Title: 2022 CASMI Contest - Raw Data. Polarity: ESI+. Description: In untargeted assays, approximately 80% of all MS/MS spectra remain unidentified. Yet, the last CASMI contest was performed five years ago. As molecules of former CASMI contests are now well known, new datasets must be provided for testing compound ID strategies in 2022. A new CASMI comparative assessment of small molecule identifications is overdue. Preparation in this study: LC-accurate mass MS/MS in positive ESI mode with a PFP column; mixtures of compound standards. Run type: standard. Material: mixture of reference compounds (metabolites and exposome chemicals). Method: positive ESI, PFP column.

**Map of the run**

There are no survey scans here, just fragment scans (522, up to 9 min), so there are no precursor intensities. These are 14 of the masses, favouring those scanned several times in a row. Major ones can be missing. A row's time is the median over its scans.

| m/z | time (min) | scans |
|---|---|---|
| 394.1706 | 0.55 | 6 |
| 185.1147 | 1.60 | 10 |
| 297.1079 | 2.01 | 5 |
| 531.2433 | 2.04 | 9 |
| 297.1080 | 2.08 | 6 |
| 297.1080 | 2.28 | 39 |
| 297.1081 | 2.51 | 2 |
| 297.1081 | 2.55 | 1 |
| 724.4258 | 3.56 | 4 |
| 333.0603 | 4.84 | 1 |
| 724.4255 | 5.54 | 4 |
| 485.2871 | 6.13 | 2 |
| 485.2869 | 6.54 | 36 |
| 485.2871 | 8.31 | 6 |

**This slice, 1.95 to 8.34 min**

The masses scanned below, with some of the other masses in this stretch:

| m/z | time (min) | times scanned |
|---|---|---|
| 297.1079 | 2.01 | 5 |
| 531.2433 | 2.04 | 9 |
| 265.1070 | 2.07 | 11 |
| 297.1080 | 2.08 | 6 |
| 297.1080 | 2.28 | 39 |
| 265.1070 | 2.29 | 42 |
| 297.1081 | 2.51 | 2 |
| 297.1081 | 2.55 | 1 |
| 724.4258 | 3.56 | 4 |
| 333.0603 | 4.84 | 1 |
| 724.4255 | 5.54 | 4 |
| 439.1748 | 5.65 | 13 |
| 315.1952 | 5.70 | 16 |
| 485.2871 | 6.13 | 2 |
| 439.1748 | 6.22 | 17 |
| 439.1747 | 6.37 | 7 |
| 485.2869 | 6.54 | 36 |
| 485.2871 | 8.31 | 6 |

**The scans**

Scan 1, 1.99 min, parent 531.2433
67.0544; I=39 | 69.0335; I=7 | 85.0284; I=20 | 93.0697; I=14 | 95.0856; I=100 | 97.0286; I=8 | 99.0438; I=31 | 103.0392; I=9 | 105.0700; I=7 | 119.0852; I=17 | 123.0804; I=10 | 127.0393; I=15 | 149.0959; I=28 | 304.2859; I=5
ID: Ion formula probably C25H39O12+.
Peaks:
  149.0959 = C10H13O+
  127.0393 = C6H7O3+
  123.0804 = C8H11O+
  119.0852 = C9H11+
  105.0700 = C8H9+
  103.0392 = C4H7O3+
  99.0438 = C5H7O2+
  97.0286 = C5H5O2+
  95.0856 = C7H11+
  93.0697 = C7H9+
  85.0284 = C4H5O2+
  69.0335 = C4H5O+
  67.0544 = C5H7+

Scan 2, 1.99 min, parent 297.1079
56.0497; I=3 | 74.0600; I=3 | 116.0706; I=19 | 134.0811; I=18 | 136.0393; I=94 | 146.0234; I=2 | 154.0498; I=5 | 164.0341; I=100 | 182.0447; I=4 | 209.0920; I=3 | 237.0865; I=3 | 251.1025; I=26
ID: [M+H]+ of C13H16N2O6. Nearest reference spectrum methyl 2-[(3-formamido-2-hydroxybenzoyl)amino]-3-hydroxybutanoate, COC(=O)C(NC(=O)c1cccc(NC=O)c1O)C(C)O; the fit is partial, so an isomer is as likely.
Peaks:
  251.1025 = C12H15N2O4+ (CH2O2 lost)
  237.0865 = C11H13N2O4+ (C2H4O2 lost)
  182.0447 = C8H8NO4+ (C5H9NO2 lost)
  164.0341 = C8H6NO3+ (C5H11NO3 lost)
  154.0498 = C7H8NO3+ (C6H9NO3 lost)
  136.0393 = C7H6NO2+ (C6H11NO4 lost)
  134.0811 = C5H12NO3+ (C8H5NO3 lost)
  116.0706 = C5H10NO2+ (C8H7NO4 lost)
  74.0600 = C3H8NO+

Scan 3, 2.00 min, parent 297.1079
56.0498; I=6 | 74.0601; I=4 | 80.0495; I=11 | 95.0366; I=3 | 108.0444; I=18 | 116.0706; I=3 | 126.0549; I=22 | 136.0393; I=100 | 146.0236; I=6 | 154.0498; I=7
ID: Neutral formula C13H16N2O6 ([M+H]+); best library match methyl 2-[(3-formamido-2-hydroxybenzoyl)amino]-3-hydroxybutanoate, SMILES COC(=O)C(NC(=O)c1cccc(NC=O)c1O)C(C)O.
Peaks:
  154.0498 = C7H8NO3+ (C6H9NO3 lost)
  136.0393 = C7H6NO2+ (C6H11NO4 lost)
  126.0549 = C6H8NO2+ (C7H9NO4 lost)
  116.0706 = C5H10NO2+ (C8H7NO4 lost)
  108.0444 = C6H6NO+ (C7H11NO5 lost)
  80.0495 = C5H6N+
  74.0601 = C3H8NO+

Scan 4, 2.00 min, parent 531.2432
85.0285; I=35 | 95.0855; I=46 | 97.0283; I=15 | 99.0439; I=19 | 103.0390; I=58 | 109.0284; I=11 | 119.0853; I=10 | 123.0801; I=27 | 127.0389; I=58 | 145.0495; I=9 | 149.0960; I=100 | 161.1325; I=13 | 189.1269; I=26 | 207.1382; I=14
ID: Ion formula C25H39O12+; adduct and structure open.
Peaks:
  207.1382 = C13H19O2+
  189.1269 = C13H17O+
  161.1325 = C12H17+
  149.0960 = C10H13O+
  145.0495 = C6H9O4+
  127.0389 = C6H7O3+
  123.0801 = C8H11O+
  119.0853 = C9H11+
  109.0284 = C6H5O2+
  103.0390 = C4H7O3+
  99.0439 = C5H7O2+
  97.0283 = C5H5O2+
  95.0855 = C7H11+
  85.0285 = C4H5O2+

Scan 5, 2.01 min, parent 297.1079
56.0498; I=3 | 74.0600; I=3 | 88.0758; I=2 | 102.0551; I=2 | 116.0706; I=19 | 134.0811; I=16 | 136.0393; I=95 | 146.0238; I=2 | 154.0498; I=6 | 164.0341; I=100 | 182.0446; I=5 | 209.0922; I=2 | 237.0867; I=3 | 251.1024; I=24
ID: Level 3: C13H16N2O6 | [M+H]+ | methyl 2-[(3-formamido-2-hydroxybenzoyl)amino]-3-hydroxybutanoate or isomer | COC(=O)C(NC(=O)c1cccc(NC=O)c1O)C(C)O.
Peaks:
  251.1024 = C12H15N2O4+ (CH2O2 lost)
  237.0867 = C11H13N2O4+ (C2H4O2 lost)
  182.0446 = C8H8NO4+ (C5H9NO2 lost)
  164.0341 = C8H6NO3+ (C5H11NO3 lost)
  154.0498 = C7H8NO3+ (C6H9NO3 lost)
  136.0393 = C7H6NO2+ (C6H11NO4 lost)
  134.0811 = C5H12NO3+ (C8H5NO3 lost)
  116.0706 = C5H10NO2+ (C8H7NO4 lost)
  102.0551 = C4H8NO2+ (C9H9NO4 lost)
  74.0600 = C3H8NO+

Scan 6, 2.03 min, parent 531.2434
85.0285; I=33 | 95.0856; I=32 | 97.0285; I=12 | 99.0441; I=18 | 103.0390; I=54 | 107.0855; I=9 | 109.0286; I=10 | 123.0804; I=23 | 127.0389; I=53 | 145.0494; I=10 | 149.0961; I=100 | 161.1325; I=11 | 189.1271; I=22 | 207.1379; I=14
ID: Ion formula C25H39O12+; adduct and structure open.
Peaks:
  207.1379 = C13H19O2+
  189.1271 = C13H17O+
  161.1325 = C12H17+
  149.0961 = C10H13O+
  145.0494 = C6H9O4+
  127.0389 = C6H7O3+
  123.0804 = C8H11O+
  109.0286 = C6H5O2+
  107.0855 = C8H11+
  103.0390 = C4H7O3+
  99.0441 = C5H7O2+
  97.0285 = C5H5O2+
  95.0856 = C7H11+
  85.0285 = C4H5O2+

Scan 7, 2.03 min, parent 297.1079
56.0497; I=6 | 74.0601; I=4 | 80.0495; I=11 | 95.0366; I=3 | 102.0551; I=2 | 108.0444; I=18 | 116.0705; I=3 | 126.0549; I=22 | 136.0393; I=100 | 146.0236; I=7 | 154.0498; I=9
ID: Putatively methyl 2-[(3-formamido-2-hydroxybenzoyl)amino]-3-hydroxybutanoate (C13H16N2O6, [M+H]+): COC(=O)C(NC(=O)c1cccc(NC=O)c1O)C(C)O A positional isomer or stereoisomer could give the same spectrum.
Peaks:
  154.0498 = C7H8NO3+ (C6H9NO3 lost)
  136.0393 = C7H6NO2+ (C6H11NO4 lost)
  126.0549 = C6H8NO2+ (C7H9NO4 lost)
  116.0705 = C5H10NO2+ (C8H7NO4 lost)
  108.0444 = C6H6NO+ (C7H11NO5 lost)
  102.0551 = C4H8NO2+ (C9H9NO4 lost)
  80.0495 = C5H6N+
  74.0601 = C3H8NO+

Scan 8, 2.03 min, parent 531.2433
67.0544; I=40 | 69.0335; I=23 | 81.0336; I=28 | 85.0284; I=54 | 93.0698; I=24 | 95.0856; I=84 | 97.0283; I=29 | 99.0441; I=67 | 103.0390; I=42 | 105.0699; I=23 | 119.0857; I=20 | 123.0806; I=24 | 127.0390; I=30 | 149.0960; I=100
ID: Ion C25H39O12+, likely [M+H]+ of C25H38O12; structure open.
Peaks:
  149.0960 = C10H13O+
  127.0390 = C6H7O3+
  123.0806 = C8H11O+
  119.0857 = C9H11+
  105.0699 = C8H9+
  103.0390 = C4H7O3+
  99.0441 = C5H7O2+
  97.0283 = C5H5O2+
  95.0856 = C7H11+
  93.0698 = C7H9+
  85.0284 = C4H5O2+
  81.0336 = C5H5O+
  69.0335 = C4H5O+
  67.0544 = C5H7+

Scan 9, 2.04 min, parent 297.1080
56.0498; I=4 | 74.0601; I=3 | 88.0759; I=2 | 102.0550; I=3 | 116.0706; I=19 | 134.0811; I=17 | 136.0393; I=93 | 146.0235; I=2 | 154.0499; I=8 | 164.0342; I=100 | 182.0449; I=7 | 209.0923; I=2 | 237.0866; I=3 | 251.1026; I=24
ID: Tentative: methyl 2-[(3-formamido-2-hydroxybenzoyl)amino]-3-hydroxybutanoate (C13H16N2O6, [M+H]+), COC(=O)C(NC(=O)c1cccc(NC=O)c1O)C(C)O, or a close isomer.
Peaks:
  251.1026 = C12H15N2O4+ (CH2O2 lost)
  237.0866 = C11H13N2O4+ (C2H4O2 lost)
  182.0449 = C8H8NO4+ (C5H9NO2 lost)
  164.0342 = C8H6NO3+ (C5H11NO3 lost)
  154.0499 = C7H8NO3+ (C6H9NO3 lost)
  136.0393 = C7H6NO2+ (C6H11NO4 lost)
  134.0811 = C5H12NO3+ (C8H5NO3 lost)
  116.0706 = C5H10NO2+ (C8H7NO4 lost)
  102.0550 = C4H8NO2+ (C9H9NO4 lost)
  74.0601 = C3H8NO+

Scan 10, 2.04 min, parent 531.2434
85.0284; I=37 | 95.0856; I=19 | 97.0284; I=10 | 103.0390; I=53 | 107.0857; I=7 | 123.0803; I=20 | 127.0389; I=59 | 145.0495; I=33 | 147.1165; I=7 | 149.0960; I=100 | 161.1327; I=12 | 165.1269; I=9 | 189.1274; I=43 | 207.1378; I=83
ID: Ion formula C25H39O12+; adduct and structure open.
Peaks:
  207.1378 = C13H19O2+
  189.1274 = C13H17O+
  165.1269 = C11H17O+
  161.1327 = C12H17+
  149.0960 = C10H13O+
  147.1165 = C11H15+
  145.0495 = C6H9O4+
  127.0389 = C6H7O3+
  123.0803 = C8H11O+
  107.0857 = C8H11+
  103.0390 = C4H7O3+
  97.0284 = C5H5O2+
  95.0856 = C7H11+
  85.0284 = C4H5O2+

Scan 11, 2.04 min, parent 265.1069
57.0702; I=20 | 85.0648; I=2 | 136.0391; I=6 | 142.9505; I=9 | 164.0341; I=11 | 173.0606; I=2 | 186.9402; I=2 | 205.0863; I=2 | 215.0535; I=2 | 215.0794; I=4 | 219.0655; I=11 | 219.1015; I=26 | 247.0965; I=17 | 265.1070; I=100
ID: Ion C14H17O5+, likely [M+H]+ of C14H16O5; structure open.
Chance of each structure for C14H16O5 [M+H]+:
  CCC1(C)C(=O)C=C2C(=COC(C(=O)O)=C2C)C1O: 18%
  not listed: 82%
Peaks:
  265.1070 = C14H17O5+ (precursor)
  247.0965 = C14H15O4+ (H2O lost)
  219.1015 = C13H15O3+ (CH2O2 lost)
  219.0655 = C12H11O4+ (C2H6O lost)
  205.0863 = C12H13O3+ (C2H4O2 lost)
  173.0606 = C11H9O2+ (C3H8O3 lost)
  85.0648 = C5H9O+ (C9H8O4 lost)
  57.0702 = C4H9+

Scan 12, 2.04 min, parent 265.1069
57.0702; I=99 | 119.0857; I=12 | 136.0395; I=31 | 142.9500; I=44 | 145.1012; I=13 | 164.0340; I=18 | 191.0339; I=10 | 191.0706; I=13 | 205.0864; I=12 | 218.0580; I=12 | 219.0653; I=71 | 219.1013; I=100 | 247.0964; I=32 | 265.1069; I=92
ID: Ion C14H17O5+, likely [M+H]+ of C14H16O5; structure open.
Chance of each structure for C14H16O5 [M+H]+:
  CCC1(C)C(=O)C=C2C(=COC(C(=O)O)=C2C)C1O: 18%
  not listed: 82%
Peaks:
  265.1069 = C14H17O5+ (precursor)
  247.0964 = C14H15O4+ (H2O lost)
  219.1013 = C13H15O3+ (CH2O2 lost)
  219.0653 = C12H11O4+ (C2H6O lost)
  218.0580 = C12H10O4+•
  205.0864 = C12H13O3+ (C2H4O2 lost)
  191.0706 = C11H11O3+ (C3H6O2 lost)
  191.0339 = C10H7O4+ (C4H10O lost)
  145.1012 = C11H13+ (C3H4O5 lost)
  119.0857 = C9H11+ (C5H6O5 lost)
  57.0702 = C4H9+

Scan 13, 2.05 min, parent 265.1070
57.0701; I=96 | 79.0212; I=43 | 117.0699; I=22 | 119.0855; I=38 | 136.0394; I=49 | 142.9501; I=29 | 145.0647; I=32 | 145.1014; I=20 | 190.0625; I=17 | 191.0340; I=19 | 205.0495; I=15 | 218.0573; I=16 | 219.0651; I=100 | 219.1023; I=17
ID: Ion C14H17O5+, likely [M+H]+ of C14H16O5; structure open.
Chance of each structure for C14H16O5 [M+H]+:
  CCC1(C)C(=O)C=C2C(=COC(C(=O)O)=C2C)C1O: 41%
  not listed: 59%
Peaks:
  219.1023 = C13H15O3+ (CH2O2 lost)
  219.0651 = C12H11O4+ (C2H6O lost)
  218.0573 = C12H10O4+•
  205.0495 = C11H9O4+ (C3H8O lost)
  191.0340 = C10H7O4+ (C4H10O lost)
  190.0625 = C11H10O3+•
  145.1014 = C11H13+ (C3H4O5 lost)
  145.0647 = C10H9O+ (C4H8O4 lost)
  119.0855 = C9H11+ (C5H6O5 lost)
  117.0699 = C9H9+ (C5H8O5 lost)
  57.0701 = C4H9+

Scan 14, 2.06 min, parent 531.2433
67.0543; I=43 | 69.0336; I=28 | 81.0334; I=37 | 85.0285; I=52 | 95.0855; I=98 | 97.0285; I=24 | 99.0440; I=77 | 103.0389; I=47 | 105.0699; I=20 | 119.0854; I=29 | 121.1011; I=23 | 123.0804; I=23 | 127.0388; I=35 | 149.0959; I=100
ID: Ion formula probably C25H39O12+.
Peaks:
  149.0959 = C10H13O+
  127.0388 = C6H7O3+
  123.0804 = C8H11O+
  121.1011 = C9H13+
  119.0854 = C9H11+
  105.0699 = C8H9+
  103.0389 = C4H7O3+
  99.0440 = C5H7O2+
  97.0285 = C5H5O2+
  95.0855 = C7H11+
  85.0285 = C4H5O2+
  81.0334 = C5H5O+
  69.0336 = C4H5O+
  67.0543 = C5H7+

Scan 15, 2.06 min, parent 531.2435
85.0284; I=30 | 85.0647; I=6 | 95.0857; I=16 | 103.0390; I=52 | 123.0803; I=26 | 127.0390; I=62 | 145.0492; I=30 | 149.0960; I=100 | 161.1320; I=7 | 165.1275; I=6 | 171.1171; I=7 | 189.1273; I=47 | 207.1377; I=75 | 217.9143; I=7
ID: Ion C25H39O12+, likely [M+H]+ of C25H38O12; structure open.
Peaks:
  207.1377 = C13H19O2+
  189.1273 = C13H17O+
  171.1171 = C13H15+
  165.1275 = C11H17O+
  161.1320 = C12H17+
  149.0960 = C10H13O+
  145.0492 = C6H9O4+
  127.0390 = C6H7O3+
  123.0803 = C8H11O+
  103.0390 = C4H7O3+
  95.0857 = C7H11+
  85.0647 = C5H9O+
  85.0284 = C4H5O2+

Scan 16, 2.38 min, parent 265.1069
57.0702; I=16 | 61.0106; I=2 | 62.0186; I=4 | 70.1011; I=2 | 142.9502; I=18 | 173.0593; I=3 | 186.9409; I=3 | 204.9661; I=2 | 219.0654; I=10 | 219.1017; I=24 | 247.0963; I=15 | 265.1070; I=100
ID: Ion C14H17O5+, likely [M+H]+ of C14H16O5; structure open.
Chance of each structure for C14H16O5 [M+H]+:
  3-(3-hydroxypropyl)-6,7-dimethoxyisochromen-1-one, COc1cc2cc(CCCO)oc(=O)c2cc1OC: 4%
  O=C(O)Cc1c2c(c(O)c3c1OCCC3)OCCC2: 3%
  Pestalasin a, COc1cc(OC)c2oc(=O)c(CC(C)O)cc2c1: 3%
  not listed: 90%
Peaks:
  265.1070 = C14H17O5+ (precursor)
  247.0963 = C14H15O4+ (H2O lost)
  219.1017 = C13H15O3+ (CH2O2 lost)
  219.0654 = C12H11O4+ (C2H6O lost)
  173.0593 = C11H9O2+ (C3H8O3 lost)
  57.0702 = C4H9+

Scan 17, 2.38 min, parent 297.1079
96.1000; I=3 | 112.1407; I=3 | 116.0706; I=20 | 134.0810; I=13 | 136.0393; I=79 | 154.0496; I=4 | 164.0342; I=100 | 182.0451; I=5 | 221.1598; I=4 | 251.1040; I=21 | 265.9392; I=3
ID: Likely COC(=O)C(NC(=O)c1cccc(NC=O)c1O)C(C)O (C13H16N2O6, [M+H]+).
Chance of each structure for C13H16N2O6 [M+H]+:
  COC(=O)C(NC(=O)c1cccc(NC=O)c1O)C(C)O: 81%
  not listed: 19%
Peaks:
  182.0451 = C8H8NO4+ (C5H9NO2 lost)
  164.0342 = C8H6NO3+ (C5H11NO3 lost)
  136.0393 = C7H6NO2+ (C6H11NO4 lost)
  134.0810 = C5H12NO3+ (C8H5NO3 lost)
  116.0706 = C5H10NO2+ (C8H7NO4 lost)

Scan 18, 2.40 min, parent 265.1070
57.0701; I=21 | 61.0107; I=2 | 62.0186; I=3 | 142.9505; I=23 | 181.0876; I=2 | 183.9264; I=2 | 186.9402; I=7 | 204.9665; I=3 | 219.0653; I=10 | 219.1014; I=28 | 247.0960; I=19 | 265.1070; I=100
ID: Ion C14H17O5+, likely [M+H]+ of C14H16O5; structure open.
Chance of each structure for C14H16O5 [M+H]+:
  3-(3-hydroxypropyl)-6,7-dimethoxyisochromen-1-one, COc1cc2cc(CCCO)oc(=O)c2cc1OC: 4%
  O=C(O)Cc1c2c(c(O)c3c1OCCC3)OCCC2: 3%
  Pestalasin a, COc1cc(OC)c2oc(=O)c(CC(C)O)cc2c1: 3%
  not listed: 90%
Peaks:
  265.1070 = C14H17O5+ (precursor)
  247.0960 = C14H15O4+ (H2O lost)
  219.1014 = C13H15O3+ (CH2O2 lost)
  219.0653 = C12H11O4+ (C2H6O lost)
  57.0701 = C4H9+

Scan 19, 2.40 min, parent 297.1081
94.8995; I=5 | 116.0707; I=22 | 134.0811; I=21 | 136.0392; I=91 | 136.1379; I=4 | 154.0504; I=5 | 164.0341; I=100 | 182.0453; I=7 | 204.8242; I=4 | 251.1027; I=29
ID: Likely COC(=O)C(NC(=O)c1cccc(NC=O)c1O)C(C)O (C13H16N2O6, [M+H]+).
Chance of each structure for C13H16N2O6 [M+H]+:
  COC(=O)C(NC(=O)c1cccc(NC=O)c1O)C(C)O: 82%
  not listed: 18%
Peaks:
  251.1027 = C12H15N2O4+ (CH2O2 lost)
  182.0453 = C8H8NO4+ (C5H9NO2 lost)
  164.0341 = C8H6NO3+ (C5H11NO3 lost)
  154.0504 = C7H8NO3+ (C6H9NO3 lost)
  136.0392 = C7H6NO2+ (C6H11NO4 lost)
  134.0811 = C5H12NO3+ (C8H5NO3 lost)
  116.0707 = C5H10NO2+ (C8H7NO4 lost)

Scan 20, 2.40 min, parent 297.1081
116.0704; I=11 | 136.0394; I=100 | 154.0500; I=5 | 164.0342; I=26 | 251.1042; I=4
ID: Likely COC(=O)C(NC(=O)c1cccc(NC=O)c1O)C(C)O (C13H16N2O6, [M+H]+).
Chance of each structure for C13H16N2O6 [M+H]+:
  COC(=O)C(NC(=O)c1cccc(NC=O)c1O)C(C)O: 81%
  not listed: 19%
Peaks:
  164.0342 = C8H6NO3+ (C5H11NO3 lost)
  154.0500 = C7H8NO3+ (C6H9NO3 lost)
  136.0394 = C7H6NO2+ (C6H11NO4 lost)
  116.0704 = C5H10NO2+ (C8H7NO4 lost)

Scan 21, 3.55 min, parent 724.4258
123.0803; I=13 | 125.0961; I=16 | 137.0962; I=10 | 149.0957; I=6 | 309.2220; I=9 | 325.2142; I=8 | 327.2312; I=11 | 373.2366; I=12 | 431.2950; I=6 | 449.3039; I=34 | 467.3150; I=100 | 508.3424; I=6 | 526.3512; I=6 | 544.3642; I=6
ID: Ion C38H62NO12+, likely [M+NH4]+ of C38H58O12; structure open.
Peaks:
  544.3642 = C32H50NO6+ (C6H12O6 lost)
  526.3512 = C32H48NO5+ (C6H14O7 lost)
  467.3150 = C30H43O4+
  373.2366 = C23H33O4+
  327.2312 = C22H31O2+
  309.2220 = C22H29O+
  149.0957 = C10H13O+
  137.0962 = C9H13O+
  125.0961 = C8H13O+
  123.0803 = C8H11O+

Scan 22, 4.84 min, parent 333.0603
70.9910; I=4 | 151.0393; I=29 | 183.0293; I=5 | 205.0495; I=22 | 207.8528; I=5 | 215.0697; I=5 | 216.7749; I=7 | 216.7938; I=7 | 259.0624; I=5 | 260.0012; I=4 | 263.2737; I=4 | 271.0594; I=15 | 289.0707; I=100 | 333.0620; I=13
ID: Ion formula C16H13O8+; adduct and structure open.
Peaks:
  333.0620 = C16H13O8+ (precursor)
  289.0707 = C15H13O6+ (CO2 lost)
  271.0594 = C15H11O5+ (CH2O3 lost)
  215.0697 = C13H11O3+ (C3H2O5 lost)
  205.0495 = C11H9O4+ (C5H4O4 lost)
  183.0293 = C8H7O5+ (C8H6O3 lost)
  151.0393 = C8H7O3+ (C8H6O5 lost)

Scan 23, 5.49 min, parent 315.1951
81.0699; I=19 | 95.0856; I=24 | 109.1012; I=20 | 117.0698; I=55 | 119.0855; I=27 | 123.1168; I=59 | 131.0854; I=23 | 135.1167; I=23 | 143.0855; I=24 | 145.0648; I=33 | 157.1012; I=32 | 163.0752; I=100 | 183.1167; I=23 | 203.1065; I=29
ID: Ion formula C20H27O3+; adduct and structure open.
Peaks:
  203.1065 = C13H15O2+ (C7H12O lost)
  183.1167 = C14H15+ (C6H12O3 lost)
  163.0752 = C10H11O2+ (C10H16O lost)
  157.1012 = C12H13+ (C8H14O3 lost)
  145.0648 = C10H9O+ (C10H18O2 lost)
  143.0855 = C11H11+ (C9H16O3 lost)
  135.1167 = C10H15+ (C10H12O3 lost)
  131.0854 = C10H11+ (C10H16O3 lost)
  123.1168 = C9H15+ (C11H12O3 lost)
  119.0855 = C9H11+ (C11H16O3 lost)
  117.0698 = C9H9+ (C11H18O3 lost)
  109.1012 = C8H13+
  95.0856 = C7H11+
  81.0699 = C6H9+

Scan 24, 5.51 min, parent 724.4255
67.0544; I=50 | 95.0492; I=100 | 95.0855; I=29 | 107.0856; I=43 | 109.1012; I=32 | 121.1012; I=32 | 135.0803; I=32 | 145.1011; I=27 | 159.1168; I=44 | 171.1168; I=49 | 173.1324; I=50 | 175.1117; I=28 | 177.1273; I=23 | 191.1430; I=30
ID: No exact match. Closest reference: Cucurbitacin B 2-O-beta-D-glucoside, CC(=O)OC(C)(C)C=CC(=O)C(C)(O)C1C(O)CC2(C)C3CC=C4C(CC(OC5OC(CO)C(O)C(O)C5O)C(=O)C4(C)C)C3(C)C(=O)CC12C ([M+NH4]+ 738.4059), shifted by -13.9793 (+H2 -O). (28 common, 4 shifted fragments) That gives C38H58O12 ([M+NH4]+). The link is tentative.
Peaks:
  177.1273 = C12H17O+
  175.1117 = C12H15O+
  173.1324 = C13H17+
  171.1168 = C13H15+
  159.1168 = C12H15+
  145.1011 = C11H13+
  135.0803 = C9H11O+
  121.1012 = C9H13+
  109.1012 = C8H13+
  107.0856 = C8H11+
  95.0855 = C7H11+
  95.0492 = C6H7O+
  67.0544 = C5H7+

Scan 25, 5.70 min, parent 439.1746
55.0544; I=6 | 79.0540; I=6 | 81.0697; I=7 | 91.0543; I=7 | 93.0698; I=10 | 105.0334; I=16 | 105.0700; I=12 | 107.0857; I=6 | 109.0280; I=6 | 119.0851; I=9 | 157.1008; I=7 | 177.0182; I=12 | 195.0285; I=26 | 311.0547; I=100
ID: Ion C25H27O7+, likely [M+H]+ of C25H26O7; structure open.
Peaks:
  311.0547 = C17H11O6+ (C8H16O lost)
  195.0285 = C9H7O5+
  177.0182 = C9H5O4+
  157.1008 = C12H13+
  119.0851 = C9H11+
  109.0280 = C6H5O2+
  107.0857 = C8H11+
  105.0700 = C8H9+
  105.0334 = C7H5O+
  93.0698 = C7H9+
  91.0543 = C7H7+
  81.0697 = C6H9+
  79.0540 = C6H7+
  55.0544 = C4H7+

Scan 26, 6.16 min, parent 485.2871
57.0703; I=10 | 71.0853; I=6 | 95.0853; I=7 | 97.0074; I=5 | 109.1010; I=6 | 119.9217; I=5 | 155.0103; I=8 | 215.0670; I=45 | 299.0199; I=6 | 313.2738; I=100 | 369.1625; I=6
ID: Likely the lipid LPG 16:0 (C22H45O9P, [M+H]+).
Peaks:
  313.2738 = C19H37O3+ (C3H9O6P lost)
  215.0670 = C6H16O6P+
  155.0103 = C3H8O5P+
  109.1010 = C8H13+
  95.0853 = C7H11+
  71.0853 = C5H11+
  57.0703 = C4H9+

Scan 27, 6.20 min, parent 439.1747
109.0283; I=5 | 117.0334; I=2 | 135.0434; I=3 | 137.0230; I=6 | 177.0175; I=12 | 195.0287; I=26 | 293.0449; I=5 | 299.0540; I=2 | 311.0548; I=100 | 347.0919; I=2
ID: Ion C25H27O7+, likely [M+H]+ of C25H26O7; structure open.
Chance of each structure for C25H26O7 [M+H]+:
  CC(C)=CCc1c(O)c(CC=C(C)CO)c2occ(-c3ccc(O)c(O)c3)c(=O)c2c1O (in silico): 6%
  millewanin G, C=C(C)C(O)Cc1c(O)c(CC=C(C)C)c2occ(-c3ccc(O)c(O)c3)c(=O)c2c1O: 4%
  CC(C)=CCc1c(O)c(CC=C(C)CO)c(O)c2c(=O)c(-c3ccc(O)c(O)c3)coc12 (in silico): 3%
  not listed: 87%
Peaks:
  311.0548 = C17H11O6+ (C8H16O lost)
  293.0449 = C17H9O5+ (C8H18O2 lost)
  195.0287 = C9H7O5+
  177.0175 = C9H5O4+
  137.0230 = C7H5O3+
  109.0283 = C6H5O2+

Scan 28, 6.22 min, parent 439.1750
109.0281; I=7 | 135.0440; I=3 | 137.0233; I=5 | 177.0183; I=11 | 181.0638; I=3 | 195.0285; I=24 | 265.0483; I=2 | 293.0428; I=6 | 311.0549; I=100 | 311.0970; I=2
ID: Ion C25H27O7+, likely [M+H]+ of C25H26O7; structure open. Likely class: Isoflavonoids.
Chance of each structure for C25H26O7 [M+H]+:
  CC(C)=CCc1c(O)c(CC=C(C)CO)c2occ(-c3ccc(O)c(O)c3)c(=O)c2c1O (in silico): 6%
  millewanin G, C=C(C)C(O)Cc1c(O)c(CC=C(C)C)c2occ(-c3ccc(O)c(O)c3)c(=O)c2c1O: 4%
  CC(C)=CCc1c(O)c(CC=C(C)CO)c(O)c2c(=O)c(-c3ccc(O)c(O)c3)coc12 (in silico): 3%
  not listed: 87%
Peaks:
  311.0549 = C17H11O6+ (C8H16O lost)
  195.0285 = C9H7O5+
  177.0183 = C9H5O4+
  137.0233 = C7H5O3+
  109.0281 = C6H5O2+

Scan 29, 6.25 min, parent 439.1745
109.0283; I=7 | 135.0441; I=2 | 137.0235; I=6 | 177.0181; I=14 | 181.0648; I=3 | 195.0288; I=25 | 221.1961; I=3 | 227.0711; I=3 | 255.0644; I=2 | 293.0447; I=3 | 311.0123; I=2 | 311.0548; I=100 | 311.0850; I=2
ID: Ion C25H27O7+, likely [M+H]+ of C25H26O7; structure open. Likely class: Isoflavonoids.
Chance of each structure for C25H26O7 [M+H]+:
  CC(C)=CCc1c(O)c(CC=C(C)CO)c2occ(-c3ccc(O)c(O)c3)c(=O)c2c1O (in silico): 6%
  millewanin G, C=C(C)C(O)Cc1c(O)c(CC=C(C)C)c2occ(-c3ccc(O)c(O)c3)c(=O)c2c1O: 4%
  CC(C)=CCc1c(O)c(CC=C(C)CO)c(O)c2c(=O)c(-c3ccc(O)c(O)c3)coc12 (in silico): 3%
  not listed: 87%
Peaks:
  311.0548 = C17H11O6+ (C8H16O lost)
  195.0288 = C9H7O5+
  177.0181 = C9H5O4+
  137.0235 = C7H5O3+
  109.0283 = C6H5O2+

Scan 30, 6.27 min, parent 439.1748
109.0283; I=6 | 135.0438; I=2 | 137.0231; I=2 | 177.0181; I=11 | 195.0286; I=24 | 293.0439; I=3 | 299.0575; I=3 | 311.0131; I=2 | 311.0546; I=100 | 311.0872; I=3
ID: Ion C25H27O7+, likely [M+H]+ of C25H26O7; structure open.
Chance of each structure for C25H26O7 [M+H]+:
  CC(C)=CCc1c(O)c(CC=C(C)CO)c2occ(-c3ccc(O)c(O)c3)c(=O)c2c1O (in silico): 6%
  millewanin G, C=C(C)C(O)Cc1c(O)c(CC=C(C)C)c2occ(-c3ccc(O)c(O)c3)c(=O)c2c1O: 4%
  CC(C)=CCc1c(O)c(CC=C(C)CO)c(O)c2c(=O)c(-c3ccc(O)c(O)c3)coc12 (in silico): 3%
  not listed: 87%
Peaks:
  311.0546 = C17H11O6+ (C8H16O lost)
  195.0286 = C9H7O5+
  177.0181 = C9H5O4+
  109.0283 = C6H5O2+

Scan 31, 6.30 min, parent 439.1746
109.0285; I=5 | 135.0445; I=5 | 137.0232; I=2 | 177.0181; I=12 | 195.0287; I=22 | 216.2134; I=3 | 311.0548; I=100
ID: Ion C25H27O7+, likely [M+H]+ of C25H26O7; structure open.
Chance of each structure for C25H26O7 [M+H]+:
  CC(C)=CCc1c(O)c(CC=C(C)CO)c2occ(-c3ccc(O)c(O)c3)c(=O)c2c1O (in silico): 6%
  millewanin G, C=C(C)C(O)Cc1c(O)c(CC=C(C)C)c2occ(-c3ccc(O)c(O)c3)c(=O)c2c1O: 4%
  CC(C)=CCc1c(O)c(CC=C(C)CO)c(O)c2c(=O)c(-c3ccc(O)c(O)c3)coc12 (in silico): 3%
  not listed: 87%
Peaks:
  311.0548 = C17H11O6+ (C8H16O lost)
  195.0287 = C9H7O5+
  177.0181 = C9H5O4+
  135.0445 = C8H7O2+
  109.0285 = C6H5O2+

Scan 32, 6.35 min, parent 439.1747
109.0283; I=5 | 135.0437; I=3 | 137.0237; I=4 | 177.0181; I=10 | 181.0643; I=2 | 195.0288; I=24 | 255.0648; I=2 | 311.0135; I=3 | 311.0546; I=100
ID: Ion C25H27O7+, likely [M+H]+ of C25H26O7; structure open.
Chance of each structure for C25H26O7 [M+H]+:
  CC(C)=CCc1c(O)c(CC=C(C)CO)c2occ(-c3ccc(O)c(O)c3)c(=O)c2c1O (in silico): 6%
  millewanin G, C=C(C)C(O)Cc1c(O)c(CC=C(C)C)c2occ(-c3ccc(O)c(O)c3)c(=O)c2c1O: 4%
  CC(C)=CCc1c(O)c(CC=C(C)CO)c(O)c2c(=O)c(-c3ccc(O)c(O)c3)coc12 (in silico): 3%
  not listed: 87%
Peaks:
  311.0546 = C17H11O6+ (C8H16O lost)
  195.0288 = C9H7O5+
  177.0181 = C9H5O4+
  137.0237 = C7H5O3+
  109.0283 = C6H5O2+

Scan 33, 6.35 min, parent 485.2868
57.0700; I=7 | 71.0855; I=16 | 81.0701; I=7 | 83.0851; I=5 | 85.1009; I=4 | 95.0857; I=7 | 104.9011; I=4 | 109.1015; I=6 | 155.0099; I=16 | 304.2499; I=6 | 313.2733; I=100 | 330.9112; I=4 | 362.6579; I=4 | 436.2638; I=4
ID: A weak lead: LPG 16:0, C22H45O9P, [M+H]+.
Peaks:
  313.2733 = C19H37O3+ (C3H9O6P lost)
  155.0099 = C3H8O5P+
  109.1015 = C8H13+
  95.0857 = C7H11+
  83.0851 = C6H11+
  81.0701 = C6H9+
  71.0855 = C5H11+
  57.0700 = C4H9+

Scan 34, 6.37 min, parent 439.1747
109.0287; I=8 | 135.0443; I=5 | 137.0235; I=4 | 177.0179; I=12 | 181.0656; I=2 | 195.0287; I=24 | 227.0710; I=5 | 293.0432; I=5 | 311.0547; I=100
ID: Ion C25H27O7+, likely [M+H]+ of C25H26O7; structure open.
Chance of each structure for C25H26O7 [M+H]+:
  CC(C)=CCc1c(O)c(CC=C(C)CO)c2occ(-c3ccc(O)c(O)c3)c(=O)c2c1O (in silico): 6%
  millewanin G, C=C(C)C(O)Cc1c(O)c(CC=C(C)C)c2occ(-c3ccc(O)c(O)c3)c(=O)c2c1O: 4%
  CC(C)=CCc1c(O)c(CC=C(C)CO)c(O)c2c(=O)c(-c3ccc(O)c(O)c3)coc12 (in silico): 3%
  not listed: 87%
Peaks:
  311.0547 = C17H11O6+ (C8H16O lost)
  227.0710 = C14H11O3+
  195.0287 = C9H7O5+
  177.0179 = C9H5O4+
  137.0235 = C7H5O3+
  135.0443 = C8H7O2+
  109.0287 = C6H5O2+

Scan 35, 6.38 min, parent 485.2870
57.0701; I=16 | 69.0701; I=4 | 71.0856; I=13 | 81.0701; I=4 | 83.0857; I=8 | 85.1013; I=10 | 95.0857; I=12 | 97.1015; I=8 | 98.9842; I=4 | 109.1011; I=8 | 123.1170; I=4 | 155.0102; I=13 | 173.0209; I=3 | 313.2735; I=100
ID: A weak lead: LPG 16:0, C22H45O9P, [M+H]+.
Peaks:
  313.2735 = C19H37O3+ (C3H9O6P lost)
  155.0102 = C3H8O5P+
  109.1011 = C8H13+
  98.9842 = H4O4P+
  97.1015 = C7H13+
  95.0857 = C7H11+
  85.1013 = C6H13+
  83.0857 = C6H11+
  81.0701 = C6H9+
  71.0856 = C5H11+
  57.0701 = C4H9+

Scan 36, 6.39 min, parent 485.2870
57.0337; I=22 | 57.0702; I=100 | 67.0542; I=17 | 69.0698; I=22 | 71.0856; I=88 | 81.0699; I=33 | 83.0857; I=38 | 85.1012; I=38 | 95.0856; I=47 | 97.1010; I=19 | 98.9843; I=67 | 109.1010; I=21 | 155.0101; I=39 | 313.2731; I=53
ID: A weak lead: LPG 16:0, C22H45O9P, [M+H]+.
Peaks:
  313.2731 = C19H37O3+ (C3H9O6P lost)
  155.0101 = C3H8O5P+
  109.1010 = C8H13+
  98.9843 = H4O4P+
  97.1010 = C7H13+
  95.0856 = C7H11+
  85.1012 = C6H13+
  83.0857 = C6H11+
  81.0699 = C6H9+
  71.0856 = C5H11+
  69.0698 = C5H9+
  67.0542 = C5H7+
  57.0702 = C4H9+
  57.0337 = C3H5O+

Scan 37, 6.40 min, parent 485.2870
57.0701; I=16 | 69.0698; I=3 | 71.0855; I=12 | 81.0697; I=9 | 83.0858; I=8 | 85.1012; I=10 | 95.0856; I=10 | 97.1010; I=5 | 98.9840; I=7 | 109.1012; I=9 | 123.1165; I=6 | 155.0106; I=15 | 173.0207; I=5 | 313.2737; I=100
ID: A weak lead: LPG 16:0, C22H45O9P, [M+H]+.
Peaks:
  313.2737 = C19H37O3+ (C3H9O6P lost)
  173.0207 = C3H10O6P+
  155.0106 = C3H8O5P+
  123.1165 = C9H15+
  109.1012 = C8H13+
  98.9840 = H4O4P+
  97.1010 = C7H13+
  95.0856 = C7H11+
  85.1012 = C6H13+
  83.0858 = C6H11+
  81.0697 = C6H9+
  71.0855 = C5H11+
  57.0701 = C4H9+

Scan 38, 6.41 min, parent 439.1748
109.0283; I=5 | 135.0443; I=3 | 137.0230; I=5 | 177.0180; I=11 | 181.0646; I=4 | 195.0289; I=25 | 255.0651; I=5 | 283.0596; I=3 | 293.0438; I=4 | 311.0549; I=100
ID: Ion C25H27O7+, likely [M+H]+ of C25H26O7; structure open. Likely class: Isoflavonoids.
Chance of each structure for C25H26O7 [M+H]+:
  CC(C)=CCc1c(O)c(CC=C(C)CO)c2occ(-c3ccc(O)c(O)c3)c(=O)c2c1O (in silico): 6%
  millewanin G, C=C(C)C(O)Cc1c(O)c(CC=C(C)C)c2occ(-c3ccc(O)c(O)c3)c(=O)c2c1O: 4%
  CC(C)=CCc1c(O)c(CC=C(C)CO)c(O)c2c(=O)c(-c3ccc(O)c(O)c3)coc12 (in silico): 3%
  not listed: 87%
Peaks:
  311.0549 = C17H11O6+ (C8H16O lost)
  293.0438 = C17H9O5+ (C8H18O2 lost)
  255.0651 = C15H11O4+ (C10H16O3 lost)
  195.0289 = C9H7O5+
  177.0180 = C9H5O4+
  137.0230 = C7H5O3+
  109.0283 = C6H5O2+

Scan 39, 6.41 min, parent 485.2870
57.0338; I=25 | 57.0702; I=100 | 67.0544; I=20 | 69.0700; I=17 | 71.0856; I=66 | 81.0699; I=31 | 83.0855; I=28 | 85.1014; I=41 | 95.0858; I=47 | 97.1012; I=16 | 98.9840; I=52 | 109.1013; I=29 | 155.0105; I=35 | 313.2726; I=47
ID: A weak lead: LPG 16:0, C22H45O9P, [M+H]+.
Peaks:
  313.2726 = C19H37O3+ (C3H9O6P lost)
  155.0105 = C3H8O5P+
  109.1013 = C8H13+
  98.9840 = H4O4P+
  97.1012 = C7H13+
  95.0858 = C7H11+
  85.1014 = C6H13+
  83.0855 = C6H11+
  81.0699 = C6H9+
  71.0856 = C5H11+
  69.0700 = C5H9+
  67.0544 = C5H7+
  57.0702 = C4H9+
  57.0338 = C3H5O+

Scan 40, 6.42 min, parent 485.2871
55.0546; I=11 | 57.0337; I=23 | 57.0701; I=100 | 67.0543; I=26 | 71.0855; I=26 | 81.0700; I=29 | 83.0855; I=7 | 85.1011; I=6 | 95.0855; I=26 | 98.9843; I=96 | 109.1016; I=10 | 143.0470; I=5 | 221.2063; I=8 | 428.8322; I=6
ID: A weak lead: LPG 16:0, C22H45O9P, [M+H]+.
Peaks:
  143.0470 = C3H12O4P+
  109.1016 = C8H13+
  98.9843 = H4O4P+
  95.0855 = C7H11+
  85.1011 = C6H13+
  83.0855 = C6H11+
  81.0700 = C6H9+
  71.0855 = C5H11+
  67.0543 = C5H7+
  57.0701 = C4H9+
  57.0337 = C3H5O+
  55.0546 = C4H7+

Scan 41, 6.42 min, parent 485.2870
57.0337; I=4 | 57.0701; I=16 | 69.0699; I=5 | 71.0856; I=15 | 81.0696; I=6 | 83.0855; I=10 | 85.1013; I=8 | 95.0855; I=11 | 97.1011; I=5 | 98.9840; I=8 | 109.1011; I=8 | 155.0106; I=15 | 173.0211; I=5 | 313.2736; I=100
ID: A weak lead: LPG 16:0, C22H45O9P, [M+H]+.
Peaks:
  313.2736 = C19H37O3+ (C3H9O6P lost)
  173.0211 = C3H10O6P+
  155.0106 = C3H8O5P+
  109.1011 = C8H13+
  98.9840 = H4O4P+
  97.1011 = C7H13+
  95.0855 = C7H11+
  85.1013 = C6H13+
  83.0855 = C6H11+
  81.0696 = C6H9+
  71.0856 = C5H11+
  69.0699 = C5H9+
  57.0701 = C4H9+
  57.0337 = C3H5O+

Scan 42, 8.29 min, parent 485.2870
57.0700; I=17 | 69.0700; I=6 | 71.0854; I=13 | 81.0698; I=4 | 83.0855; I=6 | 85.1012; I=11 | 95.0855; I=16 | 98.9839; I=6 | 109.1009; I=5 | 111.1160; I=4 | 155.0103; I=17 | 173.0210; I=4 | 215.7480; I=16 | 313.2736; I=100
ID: Lipid LPG 16:0 (C22H45O9P, [M+H]+); chains and positions are not fixed.
Peaks:
  313.2736 = C19H37O3+ (C3H9O6P lost)
  155.0103 = C3H8O5P+
  109.1009 = C8H13+
  98.9839 = H4O4P+
  95.0855 = C7H11+
  85.1012 = C6H13+
  83.0855 = C6H11+
  71.0854 = C5H11+
  69.0700 = C5H9+
  57.0700 = C4H9+

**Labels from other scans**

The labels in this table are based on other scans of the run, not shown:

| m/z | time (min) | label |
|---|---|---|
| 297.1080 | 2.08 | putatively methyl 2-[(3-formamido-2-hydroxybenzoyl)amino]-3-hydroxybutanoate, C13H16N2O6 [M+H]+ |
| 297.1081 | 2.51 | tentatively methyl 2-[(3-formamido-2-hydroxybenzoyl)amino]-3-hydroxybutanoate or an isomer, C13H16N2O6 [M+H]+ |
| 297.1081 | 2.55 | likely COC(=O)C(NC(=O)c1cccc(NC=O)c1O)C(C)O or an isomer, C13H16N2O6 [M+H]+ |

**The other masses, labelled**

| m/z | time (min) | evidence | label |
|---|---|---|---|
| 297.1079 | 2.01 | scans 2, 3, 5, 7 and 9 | putatively methyl 2-[(3-formamido-2-hydroxybenzoyl)amino]-3-hydroxybutanoate, C13H16N2O6 [M+H]+ |
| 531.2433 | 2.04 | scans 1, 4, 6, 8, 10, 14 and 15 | probably C25H38O12 [M+H]+ |
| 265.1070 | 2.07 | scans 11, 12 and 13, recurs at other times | probably C14H16O5 [M+H]+ (perhaps background, or a peak's tail) |
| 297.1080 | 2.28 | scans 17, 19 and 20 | likely COC(=O)C(NC(=O)c1cccc(NC=O)c1O)C(C)O, C13H16N2O6 [M+H]+ |
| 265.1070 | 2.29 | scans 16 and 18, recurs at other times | probably C14H16O5 [M+H]+ (perhaps background, or a peak's tail) |
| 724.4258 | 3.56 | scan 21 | probably C38H58O12 [M+NH4]+ |
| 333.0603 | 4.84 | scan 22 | C16H13O8+ |
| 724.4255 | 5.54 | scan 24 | probably C38H58O12 [M+NH4]+ |
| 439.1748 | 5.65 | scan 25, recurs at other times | probably C25H26O7 [M+H]+ (perhaps background, or a peak's tail) |
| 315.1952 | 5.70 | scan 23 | C20H27O3+ |
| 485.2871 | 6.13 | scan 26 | likely LPG 16:0, C22H45O9P [M+H]+ |
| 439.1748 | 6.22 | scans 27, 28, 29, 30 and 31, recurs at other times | probably C25H26O7 [M+H]+ (perhaps background, or a peak's tail) |
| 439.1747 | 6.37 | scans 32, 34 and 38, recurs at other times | probably C25H26O7 [M+H]+ (perhaps background, or a peak's tail) |
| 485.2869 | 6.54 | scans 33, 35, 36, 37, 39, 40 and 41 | tentatively LPG 16:0, C22H45O9P [M+H]+ |
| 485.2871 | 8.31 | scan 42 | LPG 16:0, C22H45O9P [M+H]+ |